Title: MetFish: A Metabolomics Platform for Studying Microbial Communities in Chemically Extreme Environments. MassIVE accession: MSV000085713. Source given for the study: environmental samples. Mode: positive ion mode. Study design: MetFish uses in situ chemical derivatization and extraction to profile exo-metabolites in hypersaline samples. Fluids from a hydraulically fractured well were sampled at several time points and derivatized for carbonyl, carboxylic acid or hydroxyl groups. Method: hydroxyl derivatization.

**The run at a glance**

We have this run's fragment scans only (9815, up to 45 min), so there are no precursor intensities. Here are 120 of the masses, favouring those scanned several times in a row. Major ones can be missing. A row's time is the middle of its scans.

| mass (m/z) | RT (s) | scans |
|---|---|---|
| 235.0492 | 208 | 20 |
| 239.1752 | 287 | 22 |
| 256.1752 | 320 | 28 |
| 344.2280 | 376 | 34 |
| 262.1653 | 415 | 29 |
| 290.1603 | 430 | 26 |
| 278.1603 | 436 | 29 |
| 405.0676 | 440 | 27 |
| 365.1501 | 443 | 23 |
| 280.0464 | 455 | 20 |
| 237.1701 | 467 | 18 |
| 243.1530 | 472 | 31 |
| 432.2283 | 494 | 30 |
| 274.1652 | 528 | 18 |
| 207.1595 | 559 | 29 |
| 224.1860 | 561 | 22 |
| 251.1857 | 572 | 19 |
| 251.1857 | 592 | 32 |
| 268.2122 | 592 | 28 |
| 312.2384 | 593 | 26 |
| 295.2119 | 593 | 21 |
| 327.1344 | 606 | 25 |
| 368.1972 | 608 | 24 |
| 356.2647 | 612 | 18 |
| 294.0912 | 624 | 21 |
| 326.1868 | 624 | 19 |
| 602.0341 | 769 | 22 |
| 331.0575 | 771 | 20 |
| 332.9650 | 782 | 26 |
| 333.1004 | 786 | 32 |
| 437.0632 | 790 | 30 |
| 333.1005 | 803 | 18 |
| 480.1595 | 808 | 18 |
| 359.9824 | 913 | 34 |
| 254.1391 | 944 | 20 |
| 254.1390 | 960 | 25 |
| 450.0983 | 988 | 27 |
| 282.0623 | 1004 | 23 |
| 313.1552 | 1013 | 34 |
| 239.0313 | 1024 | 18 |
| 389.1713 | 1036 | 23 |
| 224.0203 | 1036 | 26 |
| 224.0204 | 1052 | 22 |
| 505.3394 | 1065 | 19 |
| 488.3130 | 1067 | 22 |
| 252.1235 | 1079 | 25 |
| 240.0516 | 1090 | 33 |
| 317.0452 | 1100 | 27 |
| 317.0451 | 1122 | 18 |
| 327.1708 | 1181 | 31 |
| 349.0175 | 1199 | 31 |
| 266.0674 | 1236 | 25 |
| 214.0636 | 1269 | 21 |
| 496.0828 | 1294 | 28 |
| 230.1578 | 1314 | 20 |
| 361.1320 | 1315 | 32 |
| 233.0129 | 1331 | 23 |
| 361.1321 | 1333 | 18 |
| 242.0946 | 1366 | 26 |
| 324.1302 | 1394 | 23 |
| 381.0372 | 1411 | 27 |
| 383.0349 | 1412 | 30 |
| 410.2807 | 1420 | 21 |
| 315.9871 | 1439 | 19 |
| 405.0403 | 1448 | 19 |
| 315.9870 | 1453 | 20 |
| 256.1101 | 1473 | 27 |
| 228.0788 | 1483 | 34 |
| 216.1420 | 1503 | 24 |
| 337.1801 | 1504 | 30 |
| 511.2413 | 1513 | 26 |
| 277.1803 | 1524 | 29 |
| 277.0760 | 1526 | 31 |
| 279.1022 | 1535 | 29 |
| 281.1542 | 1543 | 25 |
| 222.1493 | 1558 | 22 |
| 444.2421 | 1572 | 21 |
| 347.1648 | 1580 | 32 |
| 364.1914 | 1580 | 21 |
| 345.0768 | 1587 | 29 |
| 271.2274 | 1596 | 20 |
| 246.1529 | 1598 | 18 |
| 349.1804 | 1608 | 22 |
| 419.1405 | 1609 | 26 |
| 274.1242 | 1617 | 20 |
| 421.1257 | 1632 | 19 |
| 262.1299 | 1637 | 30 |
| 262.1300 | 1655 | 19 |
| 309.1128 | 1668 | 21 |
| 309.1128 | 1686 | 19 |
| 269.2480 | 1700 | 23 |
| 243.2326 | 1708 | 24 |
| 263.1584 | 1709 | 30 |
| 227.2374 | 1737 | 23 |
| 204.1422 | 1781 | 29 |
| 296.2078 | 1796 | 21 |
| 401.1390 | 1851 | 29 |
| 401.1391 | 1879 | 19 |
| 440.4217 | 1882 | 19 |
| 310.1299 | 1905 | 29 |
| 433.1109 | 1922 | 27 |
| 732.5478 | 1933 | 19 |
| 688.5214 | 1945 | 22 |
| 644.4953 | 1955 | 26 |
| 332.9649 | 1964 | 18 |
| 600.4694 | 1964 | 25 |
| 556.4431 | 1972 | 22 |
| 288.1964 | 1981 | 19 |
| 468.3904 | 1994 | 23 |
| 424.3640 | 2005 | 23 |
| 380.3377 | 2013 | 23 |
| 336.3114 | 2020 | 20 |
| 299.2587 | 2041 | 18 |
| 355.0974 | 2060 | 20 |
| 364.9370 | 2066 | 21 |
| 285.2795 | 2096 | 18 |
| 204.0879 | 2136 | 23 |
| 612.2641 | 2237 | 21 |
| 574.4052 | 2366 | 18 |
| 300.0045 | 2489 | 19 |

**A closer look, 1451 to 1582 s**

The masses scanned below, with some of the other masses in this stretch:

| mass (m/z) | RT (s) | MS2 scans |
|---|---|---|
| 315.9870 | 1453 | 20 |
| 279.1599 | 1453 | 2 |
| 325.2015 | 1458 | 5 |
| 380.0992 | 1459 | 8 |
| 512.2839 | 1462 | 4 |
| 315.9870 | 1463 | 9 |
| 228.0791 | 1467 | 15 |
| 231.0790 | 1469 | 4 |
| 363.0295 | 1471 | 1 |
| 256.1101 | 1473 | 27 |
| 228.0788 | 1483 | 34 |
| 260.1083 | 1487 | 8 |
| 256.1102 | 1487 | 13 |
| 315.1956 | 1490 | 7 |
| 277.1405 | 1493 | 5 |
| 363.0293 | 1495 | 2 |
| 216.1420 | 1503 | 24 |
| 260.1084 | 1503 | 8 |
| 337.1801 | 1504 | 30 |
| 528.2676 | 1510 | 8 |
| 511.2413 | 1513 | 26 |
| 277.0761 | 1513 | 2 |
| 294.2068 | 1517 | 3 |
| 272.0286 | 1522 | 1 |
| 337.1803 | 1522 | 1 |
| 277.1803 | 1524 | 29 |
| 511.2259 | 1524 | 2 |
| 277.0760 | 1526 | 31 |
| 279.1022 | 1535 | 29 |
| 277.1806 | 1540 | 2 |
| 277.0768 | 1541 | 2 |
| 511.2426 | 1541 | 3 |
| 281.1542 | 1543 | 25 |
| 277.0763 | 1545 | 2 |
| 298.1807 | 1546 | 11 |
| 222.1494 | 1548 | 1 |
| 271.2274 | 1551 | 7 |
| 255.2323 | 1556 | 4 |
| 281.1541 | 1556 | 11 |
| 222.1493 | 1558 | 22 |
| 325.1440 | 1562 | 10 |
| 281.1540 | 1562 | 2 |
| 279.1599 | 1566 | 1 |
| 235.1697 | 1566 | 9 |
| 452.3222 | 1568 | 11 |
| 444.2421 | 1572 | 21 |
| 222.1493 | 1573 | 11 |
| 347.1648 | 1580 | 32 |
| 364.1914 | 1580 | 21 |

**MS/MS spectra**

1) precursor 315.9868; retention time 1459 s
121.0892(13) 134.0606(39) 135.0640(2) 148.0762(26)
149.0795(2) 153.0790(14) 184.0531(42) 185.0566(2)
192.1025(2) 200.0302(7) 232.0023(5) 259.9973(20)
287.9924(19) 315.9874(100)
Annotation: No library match. Ranked ion formulas (unconfirmed): C12H11ClNO3S2+ 0.29. Neutral losses: CO to 287.9924.

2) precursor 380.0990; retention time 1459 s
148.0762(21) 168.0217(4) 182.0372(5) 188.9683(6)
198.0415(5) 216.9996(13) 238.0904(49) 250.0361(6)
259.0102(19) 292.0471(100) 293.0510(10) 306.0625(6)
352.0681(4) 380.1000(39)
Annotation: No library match. Ranked ion formulas (unconfirmed): C18H22NO4S2+ 0.37.

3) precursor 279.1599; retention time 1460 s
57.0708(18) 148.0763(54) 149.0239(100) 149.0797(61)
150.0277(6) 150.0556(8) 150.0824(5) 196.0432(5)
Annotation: The ion is C16H23O4+. Estimated probability 0.98. Class: Benzene and substituted derivatives.
Structure candidates for C16H22O4 [M+H]+, most likely first:
- Octyl hydrogen phthalate, CCCCCCCCOC(=O)c1ccccc1C(=O)O: 0.23
- Diisobutyl phthalate, CC(C)COC(=O)c1ccccc1C(=O)OCC(C)C: 0.10
- MEHP, CCCCC(CC)COC(=O)c1ccccc1C(=O)O: 0.09
- Dibutyl phthalate, CCCCOC(=O)c1ccccc1C(=O)OCCCC: 0.08
- other: 0.50
Annotated peaks:
- 57.0708 C4H9+
- 149.0239 C8H5O3+

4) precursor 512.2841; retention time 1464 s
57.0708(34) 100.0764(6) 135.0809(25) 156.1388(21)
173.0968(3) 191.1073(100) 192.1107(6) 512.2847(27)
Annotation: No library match. Ranked ion formulas (unconfirmed): C24H43NNaO9+ 0.46. Low-mass fragments fit 100.0764 C5H10NO+, 57.0708 C4H9+.

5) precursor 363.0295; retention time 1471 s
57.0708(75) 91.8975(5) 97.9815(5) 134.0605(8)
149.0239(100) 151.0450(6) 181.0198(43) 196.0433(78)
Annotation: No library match. Ranked ion formulas (unconfirmed): C15H11N2O7S+ 0.22. Low-mass fragments fit 57.0708 C4H9+.

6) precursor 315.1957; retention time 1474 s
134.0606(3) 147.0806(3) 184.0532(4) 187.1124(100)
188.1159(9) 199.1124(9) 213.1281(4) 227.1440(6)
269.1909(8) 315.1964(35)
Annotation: [M+H]+ of 1,4a-dimethyl-9-oxo-7-propan-2-yl-3,4,10,10a-tetrahydro-2H-phenanthrene-1-carboxylic acid (C20H26O3); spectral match. CC(C)c1ccc2c(c1)C(=O)CC1C(C)(C(=O)O)CCCC21C. Belongs to Prenol lipids.
Annotated peaks:
- 147.0806 C10H11O+
- 187.1124 C13H15O+
- 199.1124 C14H15O+
- 213.1281 C15H17O+
- 227.1440 C16H19O+
- 269.1909 C19H25O+
- 315.1964 C20H27O3+ (precursor)

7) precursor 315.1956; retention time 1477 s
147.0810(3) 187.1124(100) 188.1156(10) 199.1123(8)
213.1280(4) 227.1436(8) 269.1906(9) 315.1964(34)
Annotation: Neutral formula C20H26O3 ([M+H]+); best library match 1,4a-dimethyl-9-oxo-7-propan-2-yl-3,4,10,10a-tetrahydro-2H-phenanthrene-1-carboxylic acid, SMILES C1CC(C)(C(=O)O)C2CC(=O)c3cc(C(C)C)ccc3C2(C)C1. Class: Lipids and lipid-like molecules > Prenol lipids.
Annotated peaks:
- 147.0810 C10H11O+
- 187.1124 C13H15O+
- 199.1123 C14H15O+
- 213.1280 C15H17O+
- 227.1436 C16H19O+
- 315.1964 C20H27O3+ (precursor)

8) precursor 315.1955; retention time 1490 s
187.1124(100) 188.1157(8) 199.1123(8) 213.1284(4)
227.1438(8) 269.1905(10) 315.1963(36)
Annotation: Level 2: 1,4a-dimethyl-9-oxo-7-propan-2-yl-3,4,10,10a-tetrahydro-2H-phenanthrene-1-carboxylic acid | C20H26O3 | [M+H]+ | CC(C)c1ccc2c(c1)C(=O)CC1C(C)(C(=O)O)CCCC21C. Class: Lipids and lipid-like molecules > Prenol lipids.
Annotated peaks:
- 187.1124 C13H15O+
- 199.1123 C14H15O+
- 213.1284 C15H17O+
- 227.1438 C16H19O+
- 315.1963 C20H27O3+ (precursor)

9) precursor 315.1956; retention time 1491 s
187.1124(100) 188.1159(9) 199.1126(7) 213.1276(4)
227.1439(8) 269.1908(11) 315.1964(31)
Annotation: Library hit: 1,4a-dimethyl-9-oxo-7-propan-2-yl-3,4,10,10a-tetrahydro-2H-phenanthrene-1-carboxylic acid; C20H26O3; [M+H]+; CC(C)c1ccc2c(c1)C(=O)CC1C(C)(C(=O)O)CCCC21C. (Lipids and lipid-like molecules / Prenol lipids).
Annotated peaks:
- 187.1124 C13H15O+
- 199.1126 C14H15O+
- 227.1439 C16H19O+
- 269.1908 C19H25O+
- 315.1964 C20H27O3+ (precursor)

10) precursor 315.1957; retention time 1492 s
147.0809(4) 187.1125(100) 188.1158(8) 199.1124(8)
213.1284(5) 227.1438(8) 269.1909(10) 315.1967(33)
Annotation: [M+H]+ of 1,4a-dimethyl-9-oxo-7-propan-2-yl-3,4,10,10a-tetrahydro-2H-phenanthrene-1-carboxylic acid (C20H26O3); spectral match. C(C)(C)c1ccc2c(c1)C(=O)CC1C(C)(C(=O)O)CCCC21C. Compound class: Lipids and lipid-like molecules / Prenol lipids.
Annotated peaks:
- 147.0809 C10H11O+
- 187.1125 C13H15O+
- 199.1124 C14H15O+
- 213.1284 C15H17O+
- 227.1438 C16H19O+
- 269.1909 C19H25O+
- 315.1967 C20H27O3+ (precursor)

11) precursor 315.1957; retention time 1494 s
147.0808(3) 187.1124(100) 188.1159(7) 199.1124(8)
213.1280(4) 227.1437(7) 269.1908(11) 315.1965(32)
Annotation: [M+H]+, C20H26O3, CC(C)c1ccc2c(c1)C(=O)CC1C(C)(C(=O)O)CCCC21C, 1,4a-dimethyl-9-oxo-7-propan-2-yl-3,4,10,10a-tetrahydro-2H-phenanthrene-1-carboxylic acid [level 2]. Class: Prenol lipids.
Annotated peaks:
- 147.0808 C10H11O+
- 187.1124 C13H15O+
- 199.1124 C14H15O+
- 213.1280 C15H17O+
- 227.1437 C16H19O+
- 269.1908 C19H25O+
- 315.1965 C20H27O3+ (precursor)

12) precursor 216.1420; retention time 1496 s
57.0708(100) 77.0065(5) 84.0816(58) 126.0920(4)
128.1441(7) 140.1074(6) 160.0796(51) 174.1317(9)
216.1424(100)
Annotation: Ion C11H22NOS+, likely [M+H]+ of C11H21NOS; structure open. Estimated probability 0.98.
Annotated peaks:
- 57.0708 C4H9+
- 77.0065 C2H5OS+
- 84.0816 C5H10N+
- 128.1441 C8H18N+
- 140.1074 C8H14NO+
- 160.0796 C7H14NOS+
- 174.1317 C9H20NS+
- 216.1424 C11H22NOS+ (precursor)

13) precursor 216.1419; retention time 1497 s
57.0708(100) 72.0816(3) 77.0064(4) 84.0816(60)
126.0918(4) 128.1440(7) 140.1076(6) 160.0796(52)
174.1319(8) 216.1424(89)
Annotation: Ion C11H22NOS+, likely [M+H]+ of C11H21NOS; structure open. Estimated probability 0.98.
Annotated peaks:
- 57.0708 C4H9+
- 84.0816 C5H10N+
- 128.1440 C8H18N+
- 140.1076 C8H14NO+
- 160.0796 C7H14NOS+
- 174.1319 C9H20NS+
- 216.1424 C11H22NOS+ (precursor)

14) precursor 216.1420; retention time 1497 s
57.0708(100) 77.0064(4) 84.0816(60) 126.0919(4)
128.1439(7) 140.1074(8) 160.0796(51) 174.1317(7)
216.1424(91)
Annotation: Ion C11H22NOS+, likely [M+H]+ of C11H21NOS; structure open. Estimated probability 0.98.
Annotated peaks:
- 57.0708 C4H9+
- 77.0064 C2H5OS+
- 84.0816 C5H10N+
- 128.1439 C8H18N+
- 140.1074 C8H14NO+
- 160.0796 C7H14NOS+
- 174.1317 C9H20NS+
- 216.1424 C11H22NOS+ (precursor)

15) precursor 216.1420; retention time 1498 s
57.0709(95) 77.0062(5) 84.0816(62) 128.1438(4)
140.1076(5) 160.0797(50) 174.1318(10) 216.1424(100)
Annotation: Ion C11H22NOS+, likely [M+H]+ of C11H21NOS; structure open. Estimated probability 0.98.
Annotated peaks:
- 57.0709 C4H9+
- 77.0062 C2H5OS+
- 84.0816 C5H10N+
- 128.1438 C8H18N+
- 140.1076 C8H14NO+
- 160.0797 C7H14NOS+
- 174.1318 C9H20NS+
- 216.1424 C11H22NOS+ (precursor)

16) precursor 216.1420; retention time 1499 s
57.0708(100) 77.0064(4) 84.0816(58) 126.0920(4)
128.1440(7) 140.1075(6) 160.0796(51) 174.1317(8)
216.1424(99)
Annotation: Ion C11H22NOS+, likely [M+H]+ of C11H21NOS; structure open. Estimated probability 0.98.
Annotated peaks:
- 57.0708 C4H9+
- 84.0816 C5H10N+
- 128.1440 C8H18N+
- 140.1075 C8H14NO+
- 160.0796 C7H14NOS+
- 174.1317 C9H20NS+
- 216.1424 C11H22NOS+ (precursor)

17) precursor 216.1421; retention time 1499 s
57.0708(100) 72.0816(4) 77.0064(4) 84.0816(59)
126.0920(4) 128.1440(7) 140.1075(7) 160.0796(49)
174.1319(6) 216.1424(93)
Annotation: Ion C11H22NOS+, likely [M+H]+ of C11H21NOS; structure open. Estimated probability 0.98.
Annotated peaks:
- 57.0708 C4H9+
- 72.0816 C4H10N+
- 77.0064 C2H5OS+
- 84.0816 C5H10N+
- 128.1440 C8H18N+
- 140.1075 C8H14NO+
- 160.0796 C7H14NOS+
- 174.1319 C9H20NS+
- 216.1424 C11H22NOS+ (precursor)

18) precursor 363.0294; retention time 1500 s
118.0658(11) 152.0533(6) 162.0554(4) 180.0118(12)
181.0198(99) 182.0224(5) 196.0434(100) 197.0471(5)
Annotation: Ion C16H15N2O2S3+, likely [M+H]+ of C16H14N2O2S3; structure open. Estimated probability 0.96. Class: Benzothiazoles.
Structure candidates for C16H14N2O2S3 [M+H]+, most likely first:
- CN(C)c1cc(C(=O)O)ccc1SSc1nc2ccccc2s1 (in silico): 0.09
- CN(C)c1ccc(C(=O)O)cc1SSc1nc2ccccc2s1 (in silico): 0.08
- other: 0.83
Annotated peaks:
- 118.0658 C8H8N+
- 152.0533 C8H10NS+
- 162.0554 C9H8NO2+
- 180.0118 C8H6NO2S+
- 181.0198 C8H7NO2S+•
- 196.0434 C9H10NO2S+

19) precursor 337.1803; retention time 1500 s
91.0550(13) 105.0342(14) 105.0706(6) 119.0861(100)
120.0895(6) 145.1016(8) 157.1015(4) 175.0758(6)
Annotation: Ion formula probably C22H25O3+. Estimated probability 0.81.
Annotated peaks:
- 91.0550 C7H7+
- 105.0342 C7H5O+
- 105.0706 C8H9+
- 119.0861 C9H11+
- 145.1016 C11H13+
- 157.1015 C12H13+
- 175.0758 C11H11O2+

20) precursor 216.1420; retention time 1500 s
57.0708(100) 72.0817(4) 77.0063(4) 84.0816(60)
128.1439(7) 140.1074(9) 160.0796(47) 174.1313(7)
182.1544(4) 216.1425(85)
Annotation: Ion C11H22NOS+, likely [M+H]+ of C11H21NOS; structure open. Estimated probability 0.98.
Annotated peaks:
- 57.0708 C4H9+
- 77.0063 C2H5OS+
- 84.0816 C5H10N+
- 128.1439 C8H18N+
- 140.1074 C8H14NO+
- 160.0796 C7H14NOS+
- 174.1313 C9H20NS+
- 182.1544 C11H20NO+
- 216.1425 C11H22NOS+ (precursor)

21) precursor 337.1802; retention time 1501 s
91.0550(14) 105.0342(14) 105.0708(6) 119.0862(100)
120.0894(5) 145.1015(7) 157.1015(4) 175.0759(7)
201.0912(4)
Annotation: Ion formula probably C22H25O3+. Estimated probability 0.81.
Annotated peaks:
- 91.0550 C7H7+
- 105.0342 C7H5O+
- 105.0708 C8H9+
- 119.0862 C9H11+
- 145.1015 C11H13+
- 157.1015 C12H13+
- 175.0759 C11H11O2+

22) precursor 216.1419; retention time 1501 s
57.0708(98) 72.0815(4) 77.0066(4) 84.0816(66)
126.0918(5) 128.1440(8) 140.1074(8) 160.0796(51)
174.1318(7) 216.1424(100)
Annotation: Ion C11H22NOS+, likely [M+H]+ of C11H21NOS; structure open. Estimated probability 0.98.
Annotated peaks:
- 57.0708 C4H9+
- 84.0816 C5H10N+
- 126.0918 C7H12NO+
- 128.1440 C8H18N+
- 140.1074 C8H14NO+
- 160.0796 C7H14NOS+
- 174.1318 C9H20NS+
- 216.1424 C11H22NOS+ (precursor)

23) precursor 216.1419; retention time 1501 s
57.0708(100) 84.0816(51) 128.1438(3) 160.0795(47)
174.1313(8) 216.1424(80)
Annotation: Ion C11H22NOS+, likely [M+H]+ of C11H21NOS; structure open. Estimated probability 0.98.
Annotated peaks:
- 57.0708 C4H9+
- 84.0816 C5H10N+
- 160.0795 C7H14NOS+
- 174.1313 C9H20NS+
- 216.1424 C11H22NOS+ (precursor)

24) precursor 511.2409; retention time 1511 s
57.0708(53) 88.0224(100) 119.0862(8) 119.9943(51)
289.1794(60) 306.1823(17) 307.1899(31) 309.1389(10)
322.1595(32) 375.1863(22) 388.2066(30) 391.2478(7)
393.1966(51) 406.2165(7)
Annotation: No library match. No formula scored well. Low-mass fragments fit 119.0862 C9H11+, 57.0708 C4H9+.

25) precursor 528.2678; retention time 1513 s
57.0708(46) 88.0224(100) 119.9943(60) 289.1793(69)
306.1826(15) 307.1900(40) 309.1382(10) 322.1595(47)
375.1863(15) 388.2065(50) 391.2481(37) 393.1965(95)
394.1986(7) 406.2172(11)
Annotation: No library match. No formula scored well. Low-mass fragments fit 57.0708 C4H9+.

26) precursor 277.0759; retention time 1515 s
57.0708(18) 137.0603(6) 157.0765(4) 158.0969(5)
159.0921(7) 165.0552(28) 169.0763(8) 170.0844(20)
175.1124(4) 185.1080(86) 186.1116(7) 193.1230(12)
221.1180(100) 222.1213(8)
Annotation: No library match. No formula scored well. Low-mass fragments fit 159.0921 C10H11N2+, 57.0708 C4H9+.

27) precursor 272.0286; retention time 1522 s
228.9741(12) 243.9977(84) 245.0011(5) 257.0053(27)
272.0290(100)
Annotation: Ion formula probably C11H15BrNO2+. Estimated probability 0.52.
Annotated peaks:
- 228.9741 C8H8BrNO2+•
- 243.9977 C9H11BrNO2+
- 257.0053 C10H12BrNO2+•
- 272.0290 C11H15BrNO2+ (precursor)

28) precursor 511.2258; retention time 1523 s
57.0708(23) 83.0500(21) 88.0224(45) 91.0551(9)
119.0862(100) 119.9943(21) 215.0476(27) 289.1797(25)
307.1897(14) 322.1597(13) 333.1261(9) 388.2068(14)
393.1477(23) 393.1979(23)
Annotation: Ion formula probably C29H36O6P+. Estimated probability 0.78.
Structure candidates for C29H35O6P [M+H]+, most likely first:
- CC(C)(c1ccccc1)c1ccc(OP2(=O)OCC(CO)(CO)CO2)c(C(C)(C)c2ccccc2)c1 (in silico): 0.10
- other: 0.90
Annotated peaks:
- 57.0708 C4H9+
- 83.0500 C5H7O+
- 91.0551 C7H7+
- 119.0862 C9H11+
- 215.0476 C9H12O4P+
- 322.1597 C21H22O3+•
- 333.1261 C18H22O4P+
- 388.2068 C26H28O3+•
- 393.1477 C20H26O6P+

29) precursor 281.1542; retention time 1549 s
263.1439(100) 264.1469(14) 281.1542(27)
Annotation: Ion C19H21O2+, likely [M+H]+ of C19H20O2; structure open. Estimated probability 0.98.
Annotated peaks:
- 263.1439 C19H19O+
- 281.1542 C19H21O2+ (precursor)

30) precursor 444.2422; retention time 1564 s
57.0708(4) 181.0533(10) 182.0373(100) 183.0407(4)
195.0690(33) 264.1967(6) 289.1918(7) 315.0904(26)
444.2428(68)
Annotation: Ion C25H35ClN3O2+, likely [M+H]+ of C25H34ClN3O2; structure open. Estimated probability 0.78. Class: Benzene and substituted derivatives.
Annotated peaks:
- 181.0533 C9H10ClN2+
- 182.0373 C9H9ClNO+
- 195.0690 C10H12ClN2+
- 264.1967 C16H26NO2+
- 289.1918 C17H25N2O2+
- 315.0904 C17H16ClN2O2+
- 444.2428 C25H35ClN3O2+ (precursor)

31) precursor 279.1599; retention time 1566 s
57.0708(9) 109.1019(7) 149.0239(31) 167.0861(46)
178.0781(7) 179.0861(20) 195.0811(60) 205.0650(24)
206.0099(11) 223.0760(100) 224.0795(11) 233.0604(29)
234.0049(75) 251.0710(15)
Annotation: The ion is C16H23O4+. Some main peaks are unassigned, so the spectrum may be mixed.

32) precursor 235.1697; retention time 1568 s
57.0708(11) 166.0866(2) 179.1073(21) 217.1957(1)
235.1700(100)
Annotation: [M+H]+ of C15H22O2; a weak lead is 3,5-Ditert-butyl-4-hydroxybenzaldehyde, CC(C)(C)c1cc(C=O)cc(C(C)(C)C)c1O or something close to it. Estimated probability 0.56.
Structure candidates for C15H22O2 [M+H]+, most likely first:
- 3,5-Ditert-butyl-4-hydroxybenzaldehyde, CC(C)(C)c1cc(C=O)cc(C(C)(C)C)c1O: 0.34
- 3,5-Di-tert-butylsalicylaldehyde, CC(C)(C)c1cc(C=O)c(O)c(C(C)(C)C)c1: 0.19
- 3,5-Di-tert-butylbenzoic acid, CC(C)(C)c1cc(C(=O)O)cc(C(C)(C)C)c1: 0.03
- other: 0.44
Annotated peaks:
- 57.0708 C4H9+
- 179.1073 C11H15O2+
- 235.1700 C15H23O2+ (precursor)

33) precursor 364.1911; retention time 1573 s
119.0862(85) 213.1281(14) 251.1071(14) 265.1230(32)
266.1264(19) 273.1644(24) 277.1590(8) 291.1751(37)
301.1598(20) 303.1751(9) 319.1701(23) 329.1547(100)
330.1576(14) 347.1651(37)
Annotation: Ion C23H26NO3+, likely [M+NH4]+ of C23H22O3; structure open. Estimated probability 0.79.
Annotated peaks:
- 119.0862 C9H11+
- 213.1281 C15H17O+
- 265.1230 C18H17O2+
- 291.1751 C21H23O+
- 301.1598 C22H21O+
- 303.1751 C22H23O+
- 319.1701 C22H23O2+
- 329.1547 C23H21O2+
- 347.1651 C23H23O3+

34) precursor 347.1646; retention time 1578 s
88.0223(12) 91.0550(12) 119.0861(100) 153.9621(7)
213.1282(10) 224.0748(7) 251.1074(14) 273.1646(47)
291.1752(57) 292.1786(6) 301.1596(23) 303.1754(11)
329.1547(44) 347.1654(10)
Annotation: Elutes with scan 33, and the two masses fit one molecule, C23H22O3, as [M+NH4]+ there and [M+H]+ here. That would make the ion C23H23O3+.
Annotated peaks:
- 91.0550 C7H7+
- 119.0861 C9H11+
- 213.1282 C15H17O+
- 251.1074 C17H15O2+
- 273.1646 C21H21+
- 291.1752 C21H23O+
- 301.1596 C22H21O+
- 303.1754 C22H23O+
- 329.1547 C23H21O2+
- 347.1654 C23H23O3+ (precursor)

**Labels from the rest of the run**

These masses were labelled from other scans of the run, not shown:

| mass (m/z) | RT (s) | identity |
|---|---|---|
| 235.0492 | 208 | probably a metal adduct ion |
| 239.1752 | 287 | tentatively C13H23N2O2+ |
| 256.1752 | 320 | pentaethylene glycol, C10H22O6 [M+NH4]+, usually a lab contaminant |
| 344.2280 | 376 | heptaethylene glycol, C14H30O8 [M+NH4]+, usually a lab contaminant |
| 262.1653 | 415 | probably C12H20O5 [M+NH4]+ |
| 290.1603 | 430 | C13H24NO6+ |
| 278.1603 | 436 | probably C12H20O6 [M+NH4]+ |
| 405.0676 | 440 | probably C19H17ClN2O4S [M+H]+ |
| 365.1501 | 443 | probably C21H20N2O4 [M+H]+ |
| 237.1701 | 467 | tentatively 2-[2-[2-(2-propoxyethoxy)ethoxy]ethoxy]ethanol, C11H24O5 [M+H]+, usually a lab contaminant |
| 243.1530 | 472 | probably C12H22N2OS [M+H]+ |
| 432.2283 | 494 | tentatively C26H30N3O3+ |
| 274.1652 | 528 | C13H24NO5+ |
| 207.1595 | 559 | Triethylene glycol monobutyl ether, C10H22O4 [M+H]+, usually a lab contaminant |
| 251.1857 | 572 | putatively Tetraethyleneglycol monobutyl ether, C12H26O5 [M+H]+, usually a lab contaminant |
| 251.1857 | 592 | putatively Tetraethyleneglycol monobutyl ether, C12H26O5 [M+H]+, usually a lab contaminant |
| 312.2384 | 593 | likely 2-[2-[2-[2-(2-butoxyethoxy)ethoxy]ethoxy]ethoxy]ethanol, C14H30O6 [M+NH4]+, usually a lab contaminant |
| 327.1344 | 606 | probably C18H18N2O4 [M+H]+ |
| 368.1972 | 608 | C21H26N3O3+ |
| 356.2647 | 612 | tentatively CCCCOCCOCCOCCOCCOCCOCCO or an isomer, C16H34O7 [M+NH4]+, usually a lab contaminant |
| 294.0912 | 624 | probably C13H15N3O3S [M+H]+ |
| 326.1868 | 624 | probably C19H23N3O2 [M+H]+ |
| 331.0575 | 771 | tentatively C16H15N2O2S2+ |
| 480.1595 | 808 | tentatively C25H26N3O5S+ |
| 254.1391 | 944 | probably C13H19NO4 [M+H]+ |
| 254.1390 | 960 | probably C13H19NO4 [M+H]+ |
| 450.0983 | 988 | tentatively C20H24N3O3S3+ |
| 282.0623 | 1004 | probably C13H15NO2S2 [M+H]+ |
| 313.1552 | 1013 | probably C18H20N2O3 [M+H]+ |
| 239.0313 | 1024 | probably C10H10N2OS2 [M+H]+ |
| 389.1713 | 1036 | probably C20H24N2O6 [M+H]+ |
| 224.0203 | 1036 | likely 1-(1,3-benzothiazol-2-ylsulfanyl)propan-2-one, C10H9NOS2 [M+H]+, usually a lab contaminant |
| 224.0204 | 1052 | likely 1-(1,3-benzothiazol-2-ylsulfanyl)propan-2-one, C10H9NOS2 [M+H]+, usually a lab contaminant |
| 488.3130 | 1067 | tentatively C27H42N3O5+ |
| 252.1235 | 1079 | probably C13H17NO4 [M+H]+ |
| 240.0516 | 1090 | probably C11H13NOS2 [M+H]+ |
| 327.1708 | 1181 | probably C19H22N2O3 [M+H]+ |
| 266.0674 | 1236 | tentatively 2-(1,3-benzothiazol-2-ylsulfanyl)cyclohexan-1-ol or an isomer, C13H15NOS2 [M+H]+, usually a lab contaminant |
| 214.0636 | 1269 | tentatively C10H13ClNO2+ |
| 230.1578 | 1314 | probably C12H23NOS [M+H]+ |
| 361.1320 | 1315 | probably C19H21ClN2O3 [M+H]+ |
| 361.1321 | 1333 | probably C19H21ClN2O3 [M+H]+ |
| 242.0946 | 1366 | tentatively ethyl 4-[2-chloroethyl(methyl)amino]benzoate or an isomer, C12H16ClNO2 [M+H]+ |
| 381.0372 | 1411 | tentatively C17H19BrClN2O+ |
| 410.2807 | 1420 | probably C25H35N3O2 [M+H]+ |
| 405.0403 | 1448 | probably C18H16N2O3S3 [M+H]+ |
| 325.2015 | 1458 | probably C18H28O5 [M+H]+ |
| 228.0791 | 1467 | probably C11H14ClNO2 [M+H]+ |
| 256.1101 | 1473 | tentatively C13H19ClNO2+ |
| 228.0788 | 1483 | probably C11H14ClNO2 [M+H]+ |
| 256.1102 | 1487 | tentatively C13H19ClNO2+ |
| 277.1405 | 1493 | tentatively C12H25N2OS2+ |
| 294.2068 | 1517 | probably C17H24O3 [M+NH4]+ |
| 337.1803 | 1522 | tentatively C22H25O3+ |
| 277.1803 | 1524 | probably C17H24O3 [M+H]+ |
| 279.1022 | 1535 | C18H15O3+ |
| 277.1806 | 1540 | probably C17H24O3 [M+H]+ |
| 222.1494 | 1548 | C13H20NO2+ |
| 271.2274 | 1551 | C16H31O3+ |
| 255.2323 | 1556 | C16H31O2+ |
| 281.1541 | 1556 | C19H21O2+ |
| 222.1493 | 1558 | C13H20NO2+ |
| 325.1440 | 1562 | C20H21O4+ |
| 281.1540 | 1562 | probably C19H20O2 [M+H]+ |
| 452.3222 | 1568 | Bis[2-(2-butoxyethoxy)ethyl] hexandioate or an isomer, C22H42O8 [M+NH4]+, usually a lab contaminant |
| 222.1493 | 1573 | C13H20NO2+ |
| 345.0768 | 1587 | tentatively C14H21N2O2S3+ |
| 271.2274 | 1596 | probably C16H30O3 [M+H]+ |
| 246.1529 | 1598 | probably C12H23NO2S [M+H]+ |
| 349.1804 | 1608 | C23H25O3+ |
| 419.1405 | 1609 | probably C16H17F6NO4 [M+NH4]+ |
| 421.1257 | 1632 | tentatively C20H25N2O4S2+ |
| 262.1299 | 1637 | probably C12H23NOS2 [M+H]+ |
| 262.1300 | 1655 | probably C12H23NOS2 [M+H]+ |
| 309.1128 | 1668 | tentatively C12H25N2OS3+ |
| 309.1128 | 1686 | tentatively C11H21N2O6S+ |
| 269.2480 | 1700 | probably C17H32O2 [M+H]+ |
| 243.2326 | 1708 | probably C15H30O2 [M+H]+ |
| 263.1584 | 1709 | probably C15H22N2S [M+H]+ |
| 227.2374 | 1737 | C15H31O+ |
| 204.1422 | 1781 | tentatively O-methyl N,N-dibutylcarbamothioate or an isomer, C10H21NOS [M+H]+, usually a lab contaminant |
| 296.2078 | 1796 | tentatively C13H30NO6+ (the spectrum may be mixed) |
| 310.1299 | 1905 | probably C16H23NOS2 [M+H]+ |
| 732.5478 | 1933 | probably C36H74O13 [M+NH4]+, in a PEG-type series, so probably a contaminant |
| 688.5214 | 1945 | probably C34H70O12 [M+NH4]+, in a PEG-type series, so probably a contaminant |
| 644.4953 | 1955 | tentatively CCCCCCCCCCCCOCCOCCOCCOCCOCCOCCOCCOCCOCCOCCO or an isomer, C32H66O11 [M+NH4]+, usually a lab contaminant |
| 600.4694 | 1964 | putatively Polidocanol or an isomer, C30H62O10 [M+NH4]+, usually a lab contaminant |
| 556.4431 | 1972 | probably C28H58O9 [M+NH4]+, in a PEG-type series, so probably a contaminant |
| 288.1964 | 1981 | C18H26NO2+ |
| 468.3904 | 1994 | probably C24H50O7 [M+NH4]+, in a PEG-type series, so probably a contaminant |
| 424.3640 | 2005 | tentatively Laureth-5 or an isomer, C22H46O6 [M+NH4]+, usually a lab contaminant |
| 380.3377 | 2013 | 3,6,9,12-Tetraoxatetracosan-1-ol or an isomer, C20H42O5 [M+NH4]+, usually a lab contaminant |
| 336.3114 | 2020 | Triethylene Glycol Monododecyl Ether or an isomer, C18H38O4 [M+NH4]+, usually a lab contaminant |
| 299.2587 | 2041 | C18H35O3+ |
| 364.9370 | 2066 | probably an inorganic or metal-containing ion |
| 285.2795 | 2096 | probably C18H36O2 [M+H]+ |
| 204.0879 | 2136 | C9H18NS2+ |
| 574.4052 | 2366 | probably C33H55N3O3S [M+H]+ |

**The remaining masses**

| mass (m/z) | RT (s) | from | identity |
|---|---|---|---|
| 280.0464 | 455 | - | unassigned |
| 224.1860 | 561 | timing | probably [M+NH4]+ of the molecule that gives 207.1595 (Triethylene glycol monobutyl ether), usually a lab contaminant |
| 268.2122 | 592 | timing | probably [M+NH4]+ of the molecule that gives 251.1857 (putatively Tetraethyleneglycol monobutyl ether), usually a lab contaminant |
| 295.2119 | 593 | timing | probably [M+H]+ of the molecule that gives 312.2384 (C14H30O6), usually a lab contaminant |
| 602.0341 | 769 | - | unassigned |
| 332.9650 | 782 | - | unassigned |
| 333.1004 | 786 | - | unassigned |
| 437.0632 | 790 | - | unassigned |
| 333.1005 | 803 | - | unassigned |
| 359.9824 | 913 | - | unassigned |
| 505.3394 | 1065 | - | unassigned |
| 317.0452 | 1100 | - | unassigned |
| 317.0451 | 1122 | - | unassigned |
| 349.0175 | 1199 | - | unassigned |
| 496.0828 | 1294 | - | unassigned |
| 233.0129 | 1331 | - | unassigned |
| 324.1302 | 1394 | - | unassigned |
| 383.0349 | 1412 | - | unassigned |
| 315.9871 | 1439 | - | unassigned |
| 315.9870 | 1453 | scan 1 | unassigned |
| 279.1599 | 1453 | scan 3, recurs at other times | C16H23O4+ (perhaps background, or a peak's tail) |
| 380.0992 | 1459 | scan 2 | unassigned |
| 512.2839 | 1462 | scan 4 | unassigned |
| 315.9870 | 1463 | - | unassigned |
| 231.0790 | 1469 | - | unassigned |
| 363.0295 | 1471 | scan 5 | unassigned |
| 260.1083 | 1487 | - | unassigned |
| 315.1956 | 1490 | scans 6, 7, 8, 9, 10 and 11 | putatively 1,4a-dimethyl-9-oxo-7-propan-2-yl-3,4,10,10a-tetrahydro-2H-phenanthrene-1-carboxylic acid, C20H26O3 [M+H]+ |
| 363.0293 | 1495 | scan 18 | probably C16H14N2O2S3 [M+H]+ |
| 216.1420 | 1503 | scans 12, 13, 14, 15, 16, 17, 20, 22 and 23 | probably C11H21NOS [M+H]+ |
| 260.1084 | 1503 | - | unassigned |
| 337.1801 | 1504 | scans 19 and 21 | tentatively C22H25O3+ |
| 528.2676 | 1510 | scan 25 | unassigned |
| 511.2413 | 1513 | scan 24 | unassigned |
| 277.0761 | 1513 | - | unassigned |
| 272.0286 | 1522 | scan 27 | tentatively C11H15BrNO2+ |
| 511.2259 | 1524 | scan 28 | tentatively C29H36O6P+ |
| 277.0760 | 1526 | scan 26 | unassigned |
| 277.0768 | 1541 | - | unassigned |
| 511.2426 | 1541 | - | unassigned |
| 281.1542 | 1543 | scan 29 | probably C19H20O2 [M+H]+ |
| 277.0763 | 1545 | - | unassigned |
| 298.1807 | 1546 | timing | probably [M+NH4]+ of the molecule that gives 281.1542 (C19H20O2) |
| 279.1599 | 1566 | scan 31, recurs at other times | probably C16H23O4+ (the spectrum may be mixed) (perhaps background, or a peak's tail) |
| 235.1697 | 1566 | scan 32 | tentatively 3,5-Ditert-butyl-4-hydroxybenzaldehyde or an isomer, C15H22O2 [M+H]+, usually a lab contaminant |
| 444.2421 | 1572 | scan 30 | probably C25H34ClN3O2 [M+H]+ |
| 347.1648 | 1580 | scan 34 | probably C23H22O3 [M+H]+ |
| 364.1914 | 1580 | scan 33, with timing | probably [M+NH4]+ of the molecule that gives 347.1648 (C23H22O3) |
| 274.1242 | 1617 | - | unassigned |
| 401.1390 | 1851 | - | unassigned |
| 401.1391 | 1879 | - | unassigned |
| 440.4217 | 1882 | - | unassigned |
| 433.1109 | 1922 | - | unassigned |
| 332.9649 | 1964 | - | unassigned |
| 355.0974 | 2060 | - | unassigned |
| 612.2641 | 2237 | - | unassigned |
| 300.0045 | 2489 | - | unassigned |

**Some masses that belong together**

- At 559 s, 2 masses probably come from one molecule, Triethylene glycol monobutyl ether (C10H22O4), usually a lab contaminant: 207.1595 [M+H]+ and 224.1860 [M+NH4]+.
- At 592 s, 2 masses probably come from one molecule, putatively Tetraethyleneglycol monobutyl ether (C12H26O5), usually a lab contaminant: 251.1857 [M+H]+ and 268.2122 [M+NH4]+.
- At 593 s, 2 masses probably come from one molecule, likely 2-[2-[2-[2-(2-butoxyethoxy)ethoxy]ethoxy]ethoxy]ethanol (C14H30O6), usually a lab contaminant: 312.2384 [M+NH4]+ and 295.2119 [M+H]+.
- At 1543 s, 2 masses probably come from one molecule, C19H20O2: 281.1542 [M+H]+ and 298.1807 [M+NH4]+.
- At 1580 s, 2 masses probably come from one molecule, C23H22O3: 347.1648 [M+H]+ and 364.1914 [M+NH4]+.